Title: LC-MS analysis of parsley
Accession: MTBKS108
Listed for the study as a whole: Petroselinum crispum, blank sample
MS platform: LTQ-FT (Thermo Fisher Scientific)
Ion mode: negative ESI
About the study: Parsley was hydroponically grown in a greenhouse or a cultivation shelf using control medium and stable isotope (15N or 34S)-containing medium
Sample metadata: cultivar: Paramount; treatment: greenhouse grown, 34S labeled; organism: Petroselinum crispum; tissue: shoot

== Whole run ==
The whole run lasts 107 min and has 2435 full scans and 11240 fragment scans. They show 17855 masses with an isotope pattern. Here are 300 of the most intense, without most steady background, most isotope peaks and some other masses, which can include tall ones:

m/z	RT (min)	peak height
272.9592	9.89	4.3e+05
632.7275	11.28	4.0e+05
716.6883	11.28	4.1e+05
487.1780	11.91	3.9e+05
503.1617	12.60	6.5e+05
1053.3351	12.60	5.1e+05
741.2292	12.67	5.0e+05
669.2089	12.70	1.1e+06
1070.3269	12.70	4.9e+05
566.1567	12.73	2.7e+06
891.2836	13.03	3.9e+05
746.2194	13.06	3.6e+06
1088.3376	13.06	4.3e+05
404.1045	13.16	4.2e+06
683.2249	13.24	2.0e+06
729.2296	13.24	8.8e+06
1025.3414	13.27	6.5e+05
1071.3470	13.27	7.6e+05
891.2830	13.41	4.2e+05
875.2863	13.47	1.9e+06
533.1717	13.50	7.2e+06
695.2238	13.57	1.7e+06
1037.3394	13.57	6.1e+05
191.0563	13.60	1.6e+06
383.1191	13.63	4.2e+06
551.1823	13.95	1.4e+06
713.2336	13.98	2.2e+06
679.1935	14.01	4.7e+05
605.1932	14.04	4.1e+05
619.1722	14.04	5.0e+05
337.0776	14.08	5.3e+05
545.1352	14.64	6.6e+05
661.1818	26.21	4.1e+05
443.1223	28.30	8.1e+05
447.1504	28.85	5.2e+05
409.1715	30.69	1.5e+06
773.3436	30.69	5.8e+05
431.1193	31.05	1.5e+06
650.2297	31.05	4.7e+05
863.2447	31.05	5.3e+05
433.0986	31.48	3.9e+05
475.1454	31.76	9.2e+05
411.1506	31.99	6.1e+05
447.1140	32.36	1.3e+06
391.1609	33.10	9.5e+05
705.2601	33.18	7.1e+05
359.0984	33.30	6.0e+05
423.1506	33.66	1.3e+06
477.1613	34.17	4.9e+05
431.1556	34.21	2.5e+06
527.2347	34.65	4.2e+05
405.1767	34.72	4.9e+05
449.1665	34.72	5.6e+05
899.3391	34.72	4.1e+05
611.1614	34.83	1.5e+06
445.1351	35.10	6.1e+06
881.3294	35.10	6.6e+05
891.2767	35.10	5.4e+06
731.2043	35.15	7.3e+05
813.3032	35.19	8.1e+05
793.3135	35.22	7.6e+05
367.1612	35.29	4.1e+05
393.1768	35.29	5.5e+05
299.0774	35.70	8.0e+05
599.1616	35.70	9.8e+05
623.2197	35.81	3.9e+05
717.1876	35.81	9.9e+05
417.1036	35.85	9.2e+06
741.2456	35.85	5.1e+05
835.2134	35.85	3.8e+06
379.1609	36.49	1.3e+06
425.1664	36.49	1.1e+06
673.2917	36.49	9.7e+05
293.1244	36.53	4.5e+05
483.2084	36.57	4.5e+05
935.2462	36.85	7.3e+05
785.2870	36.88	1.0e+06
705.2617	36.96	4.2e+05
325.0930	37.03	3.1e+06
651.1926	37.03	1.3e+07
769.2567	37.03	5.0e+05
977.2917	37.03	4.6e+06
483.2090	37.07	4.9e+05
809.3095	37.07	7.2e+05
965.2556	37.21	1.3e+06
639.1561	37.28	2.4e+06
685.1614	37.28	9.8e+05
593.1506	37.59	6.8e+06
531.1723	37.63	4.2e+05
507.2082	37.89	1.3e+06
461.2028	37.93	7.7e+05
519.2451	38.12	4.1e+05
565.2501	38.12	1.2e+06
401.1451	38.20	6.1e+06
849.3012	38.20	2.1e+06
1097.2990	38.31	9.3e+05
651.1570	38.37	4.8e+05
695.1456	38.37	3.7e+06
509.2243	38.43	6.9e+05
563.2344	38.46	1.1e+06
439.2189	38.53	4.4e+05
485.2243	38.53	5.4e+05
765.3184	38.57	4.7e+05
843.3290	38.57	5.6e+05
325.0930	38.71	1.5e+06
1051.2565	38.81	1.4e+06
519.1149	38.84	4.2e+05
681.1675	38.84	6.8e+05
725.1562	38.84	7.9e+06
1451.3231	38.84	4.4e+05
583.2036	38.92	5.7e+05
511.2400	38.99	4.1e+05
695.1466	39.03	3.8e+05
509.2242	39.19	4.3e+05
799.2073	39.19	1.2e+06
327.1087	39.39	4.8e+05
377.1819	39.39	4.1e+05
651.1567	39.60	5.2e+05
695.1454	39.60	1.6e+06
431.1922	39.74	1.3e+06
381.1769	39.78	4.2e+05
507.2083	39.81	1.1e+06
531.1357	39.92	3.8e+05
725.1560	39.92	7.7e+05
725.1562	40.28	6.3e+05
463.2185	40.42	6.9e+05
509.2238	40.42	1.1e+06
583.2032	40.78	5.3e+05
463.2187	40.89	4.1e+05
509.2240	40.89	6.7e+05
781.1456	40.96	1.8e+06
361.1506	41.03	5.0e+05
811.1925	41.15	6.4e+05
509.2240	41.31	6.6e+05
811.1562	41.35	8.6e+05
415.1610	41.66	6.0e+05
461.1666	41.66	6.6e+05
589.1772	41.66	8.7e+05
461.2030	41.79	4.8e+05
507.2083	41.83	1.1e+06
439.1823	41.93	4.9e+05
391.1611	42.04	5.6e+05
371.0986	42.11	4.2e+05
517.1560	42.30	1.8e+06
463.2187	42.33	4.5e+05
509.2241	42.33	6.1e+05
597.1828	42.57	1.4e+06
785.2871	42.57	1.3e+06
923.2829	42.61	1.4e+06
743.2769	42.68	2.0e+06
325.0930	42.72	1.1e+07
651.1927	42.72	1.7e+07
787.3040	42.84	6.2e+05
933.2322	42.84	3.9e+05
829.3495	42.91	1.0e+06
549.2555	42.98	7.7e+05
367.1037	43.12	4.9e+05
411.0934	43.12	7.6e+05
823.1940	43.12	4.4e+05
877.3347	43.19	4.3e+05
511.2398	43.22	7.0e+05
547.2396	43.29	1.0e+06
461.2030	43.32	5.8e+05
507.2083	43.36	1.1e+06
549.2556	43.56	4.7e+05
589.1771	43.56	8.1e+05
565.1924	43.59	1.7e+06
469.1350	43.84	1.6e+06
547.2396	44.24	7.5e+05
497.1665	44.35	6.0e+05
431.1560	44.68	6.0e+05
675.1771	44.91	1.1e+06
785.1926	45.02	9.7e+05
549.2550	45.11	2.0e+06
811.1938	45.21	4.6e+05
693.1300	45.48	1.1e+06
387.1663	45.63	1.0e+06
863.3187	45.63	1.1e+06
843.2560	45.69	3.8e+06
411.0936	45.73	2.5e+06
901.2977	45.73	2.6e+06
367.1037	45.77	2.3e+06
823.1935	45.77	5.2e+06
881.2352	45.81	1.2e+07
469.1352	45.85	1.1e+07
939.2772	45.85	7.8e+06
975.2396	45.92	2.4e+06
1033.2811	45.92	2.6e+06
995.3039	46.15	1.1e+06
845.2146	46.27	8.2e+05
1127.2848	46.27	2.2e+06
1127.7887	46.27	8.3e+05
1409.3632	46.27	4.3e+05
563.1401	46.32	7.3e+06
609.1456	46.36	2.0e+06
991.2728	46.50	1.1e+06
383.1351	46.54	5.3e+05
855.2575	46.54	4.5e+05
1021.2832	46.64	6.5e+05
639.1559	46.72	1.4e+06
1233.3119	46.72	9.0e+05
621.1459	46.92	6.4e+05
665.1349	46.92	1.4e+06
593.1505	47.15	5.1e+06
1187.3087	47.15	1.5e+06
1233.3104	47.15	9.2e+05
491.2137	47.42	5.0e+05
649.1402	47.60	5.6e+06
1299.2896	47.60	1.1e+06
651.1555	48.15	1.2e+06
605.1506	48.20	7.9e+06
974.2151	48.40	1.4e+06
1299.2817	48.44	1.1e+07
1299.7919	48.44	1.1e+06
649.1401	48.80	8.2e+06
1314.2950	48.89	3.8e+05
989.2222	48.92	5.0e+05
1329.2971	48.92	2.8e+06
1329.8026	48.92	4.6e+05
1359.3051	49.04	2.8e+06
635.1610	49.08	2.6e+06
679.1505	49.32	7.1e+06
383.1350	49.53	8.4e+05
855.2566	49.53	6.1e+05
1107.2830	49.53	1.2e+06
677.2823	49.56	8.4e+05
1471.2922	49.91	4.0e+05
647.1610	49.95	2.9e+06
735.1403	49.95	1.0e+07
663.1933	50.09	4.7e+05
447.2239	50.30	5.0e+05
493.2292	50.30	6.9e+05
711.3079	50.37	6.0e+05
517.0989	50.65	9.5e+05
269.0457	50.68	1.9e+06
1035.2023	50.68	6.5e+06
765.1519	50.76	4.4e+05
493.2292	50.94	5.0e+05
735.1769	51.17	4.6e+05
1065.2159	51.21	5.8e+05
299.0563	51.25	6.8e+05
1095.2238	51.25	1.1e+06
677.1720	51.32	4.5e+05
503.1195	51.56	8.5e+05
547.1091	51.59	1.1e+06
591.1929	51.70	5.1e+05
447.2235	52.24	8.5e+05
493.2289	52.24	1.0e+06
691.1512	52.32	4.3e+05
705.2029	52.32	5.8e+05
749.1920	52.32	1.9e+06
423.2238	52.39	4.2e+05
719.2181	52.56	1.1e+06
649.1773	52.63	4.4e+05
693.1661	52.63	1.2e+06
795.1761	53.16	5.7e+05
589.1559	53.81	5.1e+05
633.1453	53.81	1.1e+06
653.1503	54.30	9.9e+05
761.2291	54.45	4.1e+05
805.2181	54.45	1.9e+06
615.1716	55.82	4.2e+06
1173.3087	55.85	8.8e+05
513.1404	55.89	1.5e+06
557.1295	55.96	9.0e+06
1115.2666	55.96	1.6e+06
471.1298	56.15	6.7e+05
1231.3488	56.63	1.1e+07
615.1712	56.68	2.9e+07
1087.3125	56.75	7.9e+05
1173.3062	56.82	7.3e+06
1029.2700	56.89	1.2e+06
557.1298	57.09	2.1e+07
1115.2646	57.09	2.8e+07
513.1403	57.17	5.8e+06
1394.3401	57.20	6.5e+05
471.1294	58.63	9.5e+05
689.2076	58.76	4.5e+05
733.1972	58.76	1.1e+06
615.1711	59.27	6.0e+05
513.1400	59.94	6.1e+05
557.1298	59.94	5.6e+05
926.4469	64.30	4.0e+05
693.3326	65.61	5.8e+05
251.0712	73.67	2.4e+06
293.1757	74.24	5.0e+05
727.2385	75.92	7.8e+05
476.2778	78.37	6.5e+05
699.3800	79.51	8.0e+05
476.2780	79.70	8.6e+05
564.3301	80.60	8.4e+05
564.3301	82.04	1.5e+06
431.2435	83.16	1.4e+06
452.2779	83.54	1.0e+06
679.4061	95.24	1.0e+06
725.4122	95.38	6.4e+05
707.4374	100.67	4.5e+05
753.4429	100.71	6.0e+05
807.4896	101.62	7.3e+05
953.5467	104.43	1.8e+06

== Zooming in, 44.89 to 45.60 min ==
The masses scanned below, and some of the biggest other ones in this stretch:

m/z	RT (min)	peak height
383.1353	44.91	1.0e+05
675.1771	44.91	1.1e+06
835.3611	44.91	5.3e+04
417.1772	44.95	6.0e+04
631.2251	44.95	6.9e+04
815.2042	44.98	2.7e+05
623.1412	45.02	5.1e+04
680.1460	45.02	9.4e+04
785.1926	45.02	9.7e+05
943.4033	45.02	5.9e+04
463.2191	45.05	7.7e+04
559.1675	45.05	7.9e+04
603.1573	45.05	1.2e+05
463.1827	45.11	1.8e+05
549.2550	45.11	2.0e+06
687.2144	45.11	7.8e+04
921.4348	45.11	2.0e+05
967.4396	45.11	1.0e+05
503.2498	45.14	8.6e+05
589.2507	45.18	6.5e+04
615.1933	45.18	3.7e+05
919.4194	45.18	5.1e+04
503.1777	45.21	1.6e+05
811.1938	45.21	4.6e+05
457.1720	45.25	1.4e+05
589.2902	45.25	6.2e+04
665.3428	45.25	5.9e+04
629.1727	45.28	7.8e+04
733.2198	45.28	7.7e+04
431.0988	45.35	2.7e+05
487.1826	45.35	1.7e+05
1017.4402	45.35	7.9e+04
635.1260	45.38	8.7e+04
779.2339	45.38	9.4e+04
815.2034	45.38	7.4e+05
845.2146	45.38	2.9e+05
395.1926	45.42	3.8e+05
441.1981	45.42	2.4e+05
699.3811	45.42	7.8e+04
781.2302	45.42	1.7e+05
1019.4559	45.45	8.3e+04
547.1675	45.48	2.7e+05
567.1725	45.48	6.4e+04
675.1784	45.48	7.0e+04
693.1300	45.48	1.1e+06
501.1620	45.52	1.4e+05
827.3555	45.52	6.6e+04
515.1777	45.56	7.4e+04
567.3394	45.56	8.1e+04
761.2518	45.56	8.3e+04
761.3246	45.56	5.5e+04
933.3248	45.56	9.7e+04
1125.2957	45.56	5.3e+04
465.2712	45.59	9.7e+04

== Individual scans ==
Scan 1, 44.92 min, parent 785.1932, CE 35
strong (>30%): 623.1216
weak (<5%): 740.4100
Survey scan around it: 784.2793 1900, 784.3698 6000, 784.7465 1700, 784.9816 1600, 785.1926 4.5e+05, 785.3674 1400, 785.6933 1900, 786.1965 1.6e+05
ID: Best ion formula, uncertain: C37H37O19-. A better scan would help confirm this. Estimated probability 0.87.
Assigned peaks: 623.1216 C34H23O12-

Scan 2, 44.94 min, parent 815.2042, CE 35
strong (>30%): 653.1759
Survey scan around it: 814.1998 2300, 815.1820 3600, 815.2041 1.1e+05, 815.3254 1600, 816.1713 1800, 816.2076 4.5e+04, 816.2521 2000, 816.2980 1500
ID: Best ion formula, uncertain: C38H39O20-. A better scan would help confirm this.

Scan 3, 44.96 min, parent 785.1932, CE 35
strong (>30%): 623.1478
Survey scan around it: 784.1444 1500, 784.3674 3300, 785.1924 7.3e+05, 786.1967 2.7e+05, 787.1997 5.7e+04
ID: Best ion formula, uncertain: C37H37O19-. A better scan would help confirm this.

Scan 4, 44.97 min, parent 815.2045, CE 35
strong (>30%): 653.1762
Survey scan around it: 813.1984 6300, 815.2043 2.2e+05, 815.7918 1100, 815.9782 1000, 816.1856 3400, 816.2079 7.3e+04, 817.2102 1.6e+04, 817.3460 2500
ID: Best ion formula, uncertain: C38H39O20-. A better scan would help confirm this.

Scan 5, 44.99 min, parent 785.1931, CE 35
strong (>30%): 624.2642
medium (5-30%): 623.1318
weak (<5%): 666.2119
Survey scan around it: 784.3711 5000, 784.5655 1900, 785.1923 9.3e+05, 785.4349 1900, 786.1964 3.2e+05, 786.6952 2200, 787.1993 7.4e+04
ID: Best ion formula, uncertain: C37H37O19-. A better scan would help confirm this. Some main peaks are unassigned, so the spectrum may be mixed.

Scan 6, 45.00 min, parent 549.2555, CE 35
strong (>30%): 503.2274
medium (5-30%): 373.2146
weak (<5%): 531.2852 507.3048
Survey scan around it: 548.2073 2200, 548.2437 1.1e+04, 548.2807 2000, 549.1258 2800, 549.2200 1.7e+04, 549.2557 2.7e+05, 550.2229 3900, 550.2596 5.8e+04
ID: Best ion formula, uncertain: C25H41O13-. A better scan would help confirm this. Some main peaks are unassigned, so the spectrum may be mixed.

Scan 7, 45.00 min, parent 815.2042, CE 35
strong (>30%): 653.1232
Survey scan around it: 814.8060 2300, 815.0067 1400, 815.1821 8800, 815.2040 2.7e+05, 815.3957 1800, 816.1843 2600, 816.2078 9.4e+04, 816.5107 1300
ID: Best ion formula, uncertain: C38H39O20-. A better scan would help confirm this. Some main peaks are unassigned, so the spectrum may be mixed.

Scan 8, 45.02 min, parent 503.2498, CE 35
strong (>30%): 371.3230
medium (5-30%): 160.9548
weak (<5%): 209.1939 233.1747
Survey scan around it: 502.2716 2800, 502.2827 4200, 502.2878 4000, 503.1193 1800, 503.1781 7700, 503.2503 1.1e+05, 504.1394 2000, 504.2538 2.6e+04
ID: Best ion formula, uncertain: C24H39O11-. This ion alone may not settle the call. Some main peaks are unassigned, so the spectrum may be mixed.

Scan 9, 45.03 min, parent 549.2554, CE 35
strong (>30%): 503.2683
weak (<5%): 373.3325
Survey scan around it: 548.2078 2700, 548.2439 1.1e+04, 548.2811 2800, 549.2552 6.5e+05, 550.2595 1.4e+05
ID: Best ion formula, uncertain: C25H41O13-. A better scan would help confirm this. Some main peaks are unassigned, so the spectrum may be mixed.

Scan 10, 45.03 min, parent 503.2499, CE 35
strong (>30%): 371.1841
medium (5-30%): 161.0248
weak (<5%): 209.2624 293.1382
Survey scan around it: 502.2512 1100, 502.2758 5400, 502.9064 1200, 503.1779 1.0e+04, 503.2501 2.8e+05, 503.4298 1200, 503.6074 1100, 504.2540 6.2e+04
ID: Best ion formula, uncertain: C24H39O11-. This ion alone may not settle the call.

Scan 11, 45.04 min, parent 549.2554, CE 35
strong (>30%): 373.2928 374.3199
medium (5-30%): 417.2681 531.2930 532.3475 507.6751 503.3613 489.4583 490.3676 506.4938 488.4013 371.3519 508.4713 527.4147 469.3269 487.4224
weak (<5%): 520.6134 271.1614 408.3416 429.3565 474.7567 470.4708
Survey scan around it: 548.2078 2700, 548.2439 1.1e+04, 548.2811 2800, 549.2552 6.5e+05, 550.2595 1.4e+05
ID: Best ion formula, uncertain: C25H41O13-. A better scan would help confirm this. Some main peaks are unassigned, so the spectrum may be mixed.

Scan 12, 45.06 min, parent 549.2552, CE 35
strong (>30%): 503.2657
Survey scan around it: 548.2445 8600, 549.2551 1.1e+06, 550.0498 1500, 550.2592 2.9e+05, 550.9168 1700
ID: Best ion formula, uncertain: C25H41O13-. A better scan would help confirm this. Some main peaks are unassigned, so the spectrum may be mixed.

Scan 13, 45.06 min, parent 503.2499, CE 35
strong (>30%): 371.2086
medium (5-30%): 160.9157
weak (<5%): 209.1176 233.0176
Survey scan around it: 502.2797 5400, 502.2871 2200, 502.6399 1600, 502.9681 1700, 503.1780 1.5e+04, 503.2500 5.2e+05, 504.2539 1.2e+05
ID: Best ion formula, uncertain: C24H39O11-. This ion alone may not settle the call. Estimated probability 0.87.
Assigned peaks: 371.2086 C19H31O7- loss of C5H8O4

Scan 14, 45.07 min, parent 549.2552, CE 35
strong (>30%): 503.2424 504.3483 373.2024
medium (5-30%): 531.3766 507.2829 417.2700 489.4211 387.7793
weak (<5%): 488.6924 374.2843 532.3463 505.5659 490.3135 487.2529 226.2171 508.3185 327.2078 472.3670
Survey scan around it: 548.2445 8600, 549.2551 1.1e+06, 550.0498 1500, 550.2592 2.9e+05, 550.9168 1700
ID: Best ion formula, uncertain: C25H41O13-.

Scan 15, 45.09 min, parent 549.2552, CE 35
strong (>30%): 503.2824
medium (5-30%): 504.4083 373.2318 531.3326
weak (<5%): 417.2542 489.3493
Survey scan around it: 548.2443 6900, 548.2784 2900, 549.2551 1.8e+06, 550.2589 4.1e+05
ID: Best ion formula, uncertain: C25H41O13-. A better scan would help confirm this. Some main peaks are unassigned, so the spectrum may be mixed.

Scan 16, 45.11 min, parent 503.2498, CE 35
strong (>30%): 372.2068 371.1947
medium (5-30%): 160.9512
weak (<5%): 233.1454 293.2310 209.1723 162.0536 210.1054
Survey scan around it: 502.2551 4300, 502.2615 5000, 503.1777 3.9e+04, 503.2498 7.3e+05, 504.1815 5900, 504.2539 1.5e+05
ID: Best ion formula, uncertain: C24H39O11-. This ion alone may not settle the call. Some main peaks are unassigned, so the spectrum may be mixed.

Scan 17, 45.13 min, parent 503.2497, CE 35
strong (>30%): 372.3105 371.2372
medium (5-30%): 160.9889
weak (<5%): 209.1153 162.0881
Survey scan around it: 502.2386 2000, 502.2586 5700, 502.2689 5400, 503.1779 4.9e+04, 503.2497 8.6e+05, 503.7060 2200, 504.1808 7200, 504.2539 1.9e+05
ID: Best ion formula, uncertain: C24H39O11-. This ion alone may not settle the call. Some main peaks are unassigned, so the spectrum may be mixed.

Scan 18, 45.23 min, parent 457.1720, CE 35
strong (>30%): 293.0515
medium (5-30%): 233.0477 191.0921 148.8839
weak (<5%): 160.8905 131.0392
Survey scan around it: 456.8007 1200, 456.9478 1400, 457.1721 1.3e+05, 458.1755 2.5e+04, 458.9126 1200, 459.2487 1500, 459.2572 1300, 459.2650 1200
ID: Ranked ion formulas (unconfirmed): C22H25N4O7- 0.30.

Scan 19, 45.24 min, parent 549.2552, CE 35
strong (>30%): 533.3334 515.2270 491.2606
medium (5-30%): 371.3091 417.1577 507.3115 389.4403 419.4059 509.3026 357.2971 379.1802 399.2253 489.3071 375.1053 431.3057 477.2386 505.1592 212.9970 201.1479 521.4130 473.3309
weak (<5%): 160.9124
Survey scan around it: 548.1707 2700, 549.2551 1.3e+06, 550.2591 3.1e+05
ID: Best ion formula, uncertain: C25H41O13-. A better scan would help confirm this. Some main peaks are unassigned, so the spectrum may be mixed.

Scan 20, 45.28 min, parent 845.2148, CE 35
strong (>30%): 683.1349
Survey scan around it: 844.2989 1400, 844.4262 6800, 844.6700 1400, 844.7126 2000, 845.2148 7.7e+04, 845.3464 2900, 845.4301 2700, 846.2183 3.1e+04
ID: Best ion formula, uncertain: C39H41O21-. A better scan would help confirm this.

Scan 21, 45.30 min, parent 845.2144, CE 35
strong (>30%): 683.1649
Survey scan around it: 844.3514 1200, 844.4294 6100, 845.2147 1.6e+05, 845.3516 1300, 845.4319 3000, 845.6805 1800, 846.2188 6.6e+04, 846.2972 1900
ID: Best ion formula, uncertain: C39H41O21-.

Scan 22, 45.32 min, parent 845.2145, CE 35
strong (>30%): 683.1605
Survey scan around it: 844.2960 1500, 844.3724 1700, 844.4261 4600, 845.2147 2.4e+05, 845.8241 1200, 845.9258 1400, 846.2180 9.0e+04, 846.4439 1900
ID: Best ion formula, uncertain: C39H41O21-. A better scan would help confirm this. Estimated probability 0.76.
Assigned peaks: 683.1605 C33H31O16- loss of C6H10O5

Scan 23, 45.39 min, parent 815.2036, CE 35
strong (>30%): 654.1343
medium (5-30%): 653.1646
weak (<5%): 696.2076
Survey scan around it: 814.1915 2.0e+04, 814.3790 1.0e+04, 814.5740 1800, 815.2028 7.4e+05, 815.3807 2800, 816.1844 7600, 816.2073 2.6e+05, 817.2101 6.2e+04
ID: Composition C38H39O20-; not identified further. A better scan would help confirm this.

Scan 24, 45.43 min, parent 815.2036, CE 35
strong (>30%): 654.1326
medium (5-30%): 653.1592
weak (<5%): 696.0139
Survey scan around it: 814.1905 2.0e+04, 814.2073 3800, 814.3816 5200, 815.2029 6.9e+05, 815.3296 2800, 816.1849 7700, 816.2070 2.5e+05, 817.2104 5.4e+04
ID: Composition C38H39O20-; not identified further. A better scan would help confirm this.

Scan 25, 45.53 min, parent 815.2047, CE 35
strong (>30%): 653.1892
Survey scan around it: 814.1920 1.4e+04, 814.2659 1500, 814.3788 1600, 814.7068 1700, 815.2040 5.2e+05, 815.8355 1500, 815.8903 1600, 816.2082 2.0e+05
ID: Composition C38H39O20-; not identified further. Estimated probability 0.98. Likely class: Flavonoids.
Assigned peaks: 653.1892 C33H33O14- loss of C5H6O6

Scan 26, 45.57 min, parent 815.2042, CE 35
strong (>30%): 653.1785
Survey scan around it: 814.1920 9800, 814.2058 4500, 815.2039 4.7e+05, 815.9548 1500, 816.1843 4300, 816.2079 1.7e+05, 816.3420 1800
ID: Best ion formula, uncertain: C38H39O20-. A better scan would help confirm this.

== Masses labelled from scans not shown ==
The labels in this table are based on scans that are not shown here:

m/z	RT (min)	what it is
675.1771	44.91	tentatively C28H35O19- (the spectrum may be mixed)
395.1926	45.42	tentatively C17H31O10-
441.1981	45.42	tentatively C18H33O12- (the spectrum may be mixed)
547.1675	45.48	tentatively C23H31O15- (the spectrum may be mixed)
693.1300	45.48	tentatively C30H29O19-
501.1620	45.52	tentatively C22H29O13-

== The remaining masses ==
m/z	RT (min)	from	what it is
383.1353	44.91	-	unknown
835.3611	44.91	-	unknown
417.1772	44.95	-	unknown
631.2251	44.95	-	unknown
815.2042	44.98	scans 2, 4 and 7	tentatively C38H39O20-
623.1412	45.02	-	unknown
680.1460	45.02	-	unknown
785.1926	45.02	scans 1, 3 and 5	tentatively C37H37O19-
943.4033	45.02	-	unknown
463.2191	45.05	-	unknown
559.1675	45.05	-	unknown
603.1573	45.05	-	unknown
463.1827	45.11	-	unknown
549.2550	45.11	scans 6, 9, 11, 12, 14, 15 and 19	tentatively C25H41O13- (the spectrum may be mixed)
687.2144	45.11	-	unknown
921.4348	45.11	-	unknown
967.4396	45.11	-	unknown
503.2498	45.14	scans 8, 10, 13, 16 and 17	tentatively C24H39O11- (the spectrum may be mixed)
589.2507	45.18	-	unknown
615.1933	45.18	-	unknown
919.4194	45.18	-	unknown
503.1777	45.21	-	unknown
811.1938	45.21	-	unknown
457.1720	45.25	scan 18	unknown
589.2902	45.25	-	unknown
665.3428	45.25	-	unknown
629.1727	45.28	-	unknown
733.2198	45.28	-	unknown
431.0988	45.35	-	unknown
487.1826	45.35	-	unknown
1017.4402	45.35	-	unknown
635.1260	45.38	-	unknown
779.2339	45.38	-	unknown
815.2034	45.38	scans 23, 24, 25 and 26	probably C38H39O20-
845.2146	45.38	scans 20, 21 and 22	tentatively C39H41O21-
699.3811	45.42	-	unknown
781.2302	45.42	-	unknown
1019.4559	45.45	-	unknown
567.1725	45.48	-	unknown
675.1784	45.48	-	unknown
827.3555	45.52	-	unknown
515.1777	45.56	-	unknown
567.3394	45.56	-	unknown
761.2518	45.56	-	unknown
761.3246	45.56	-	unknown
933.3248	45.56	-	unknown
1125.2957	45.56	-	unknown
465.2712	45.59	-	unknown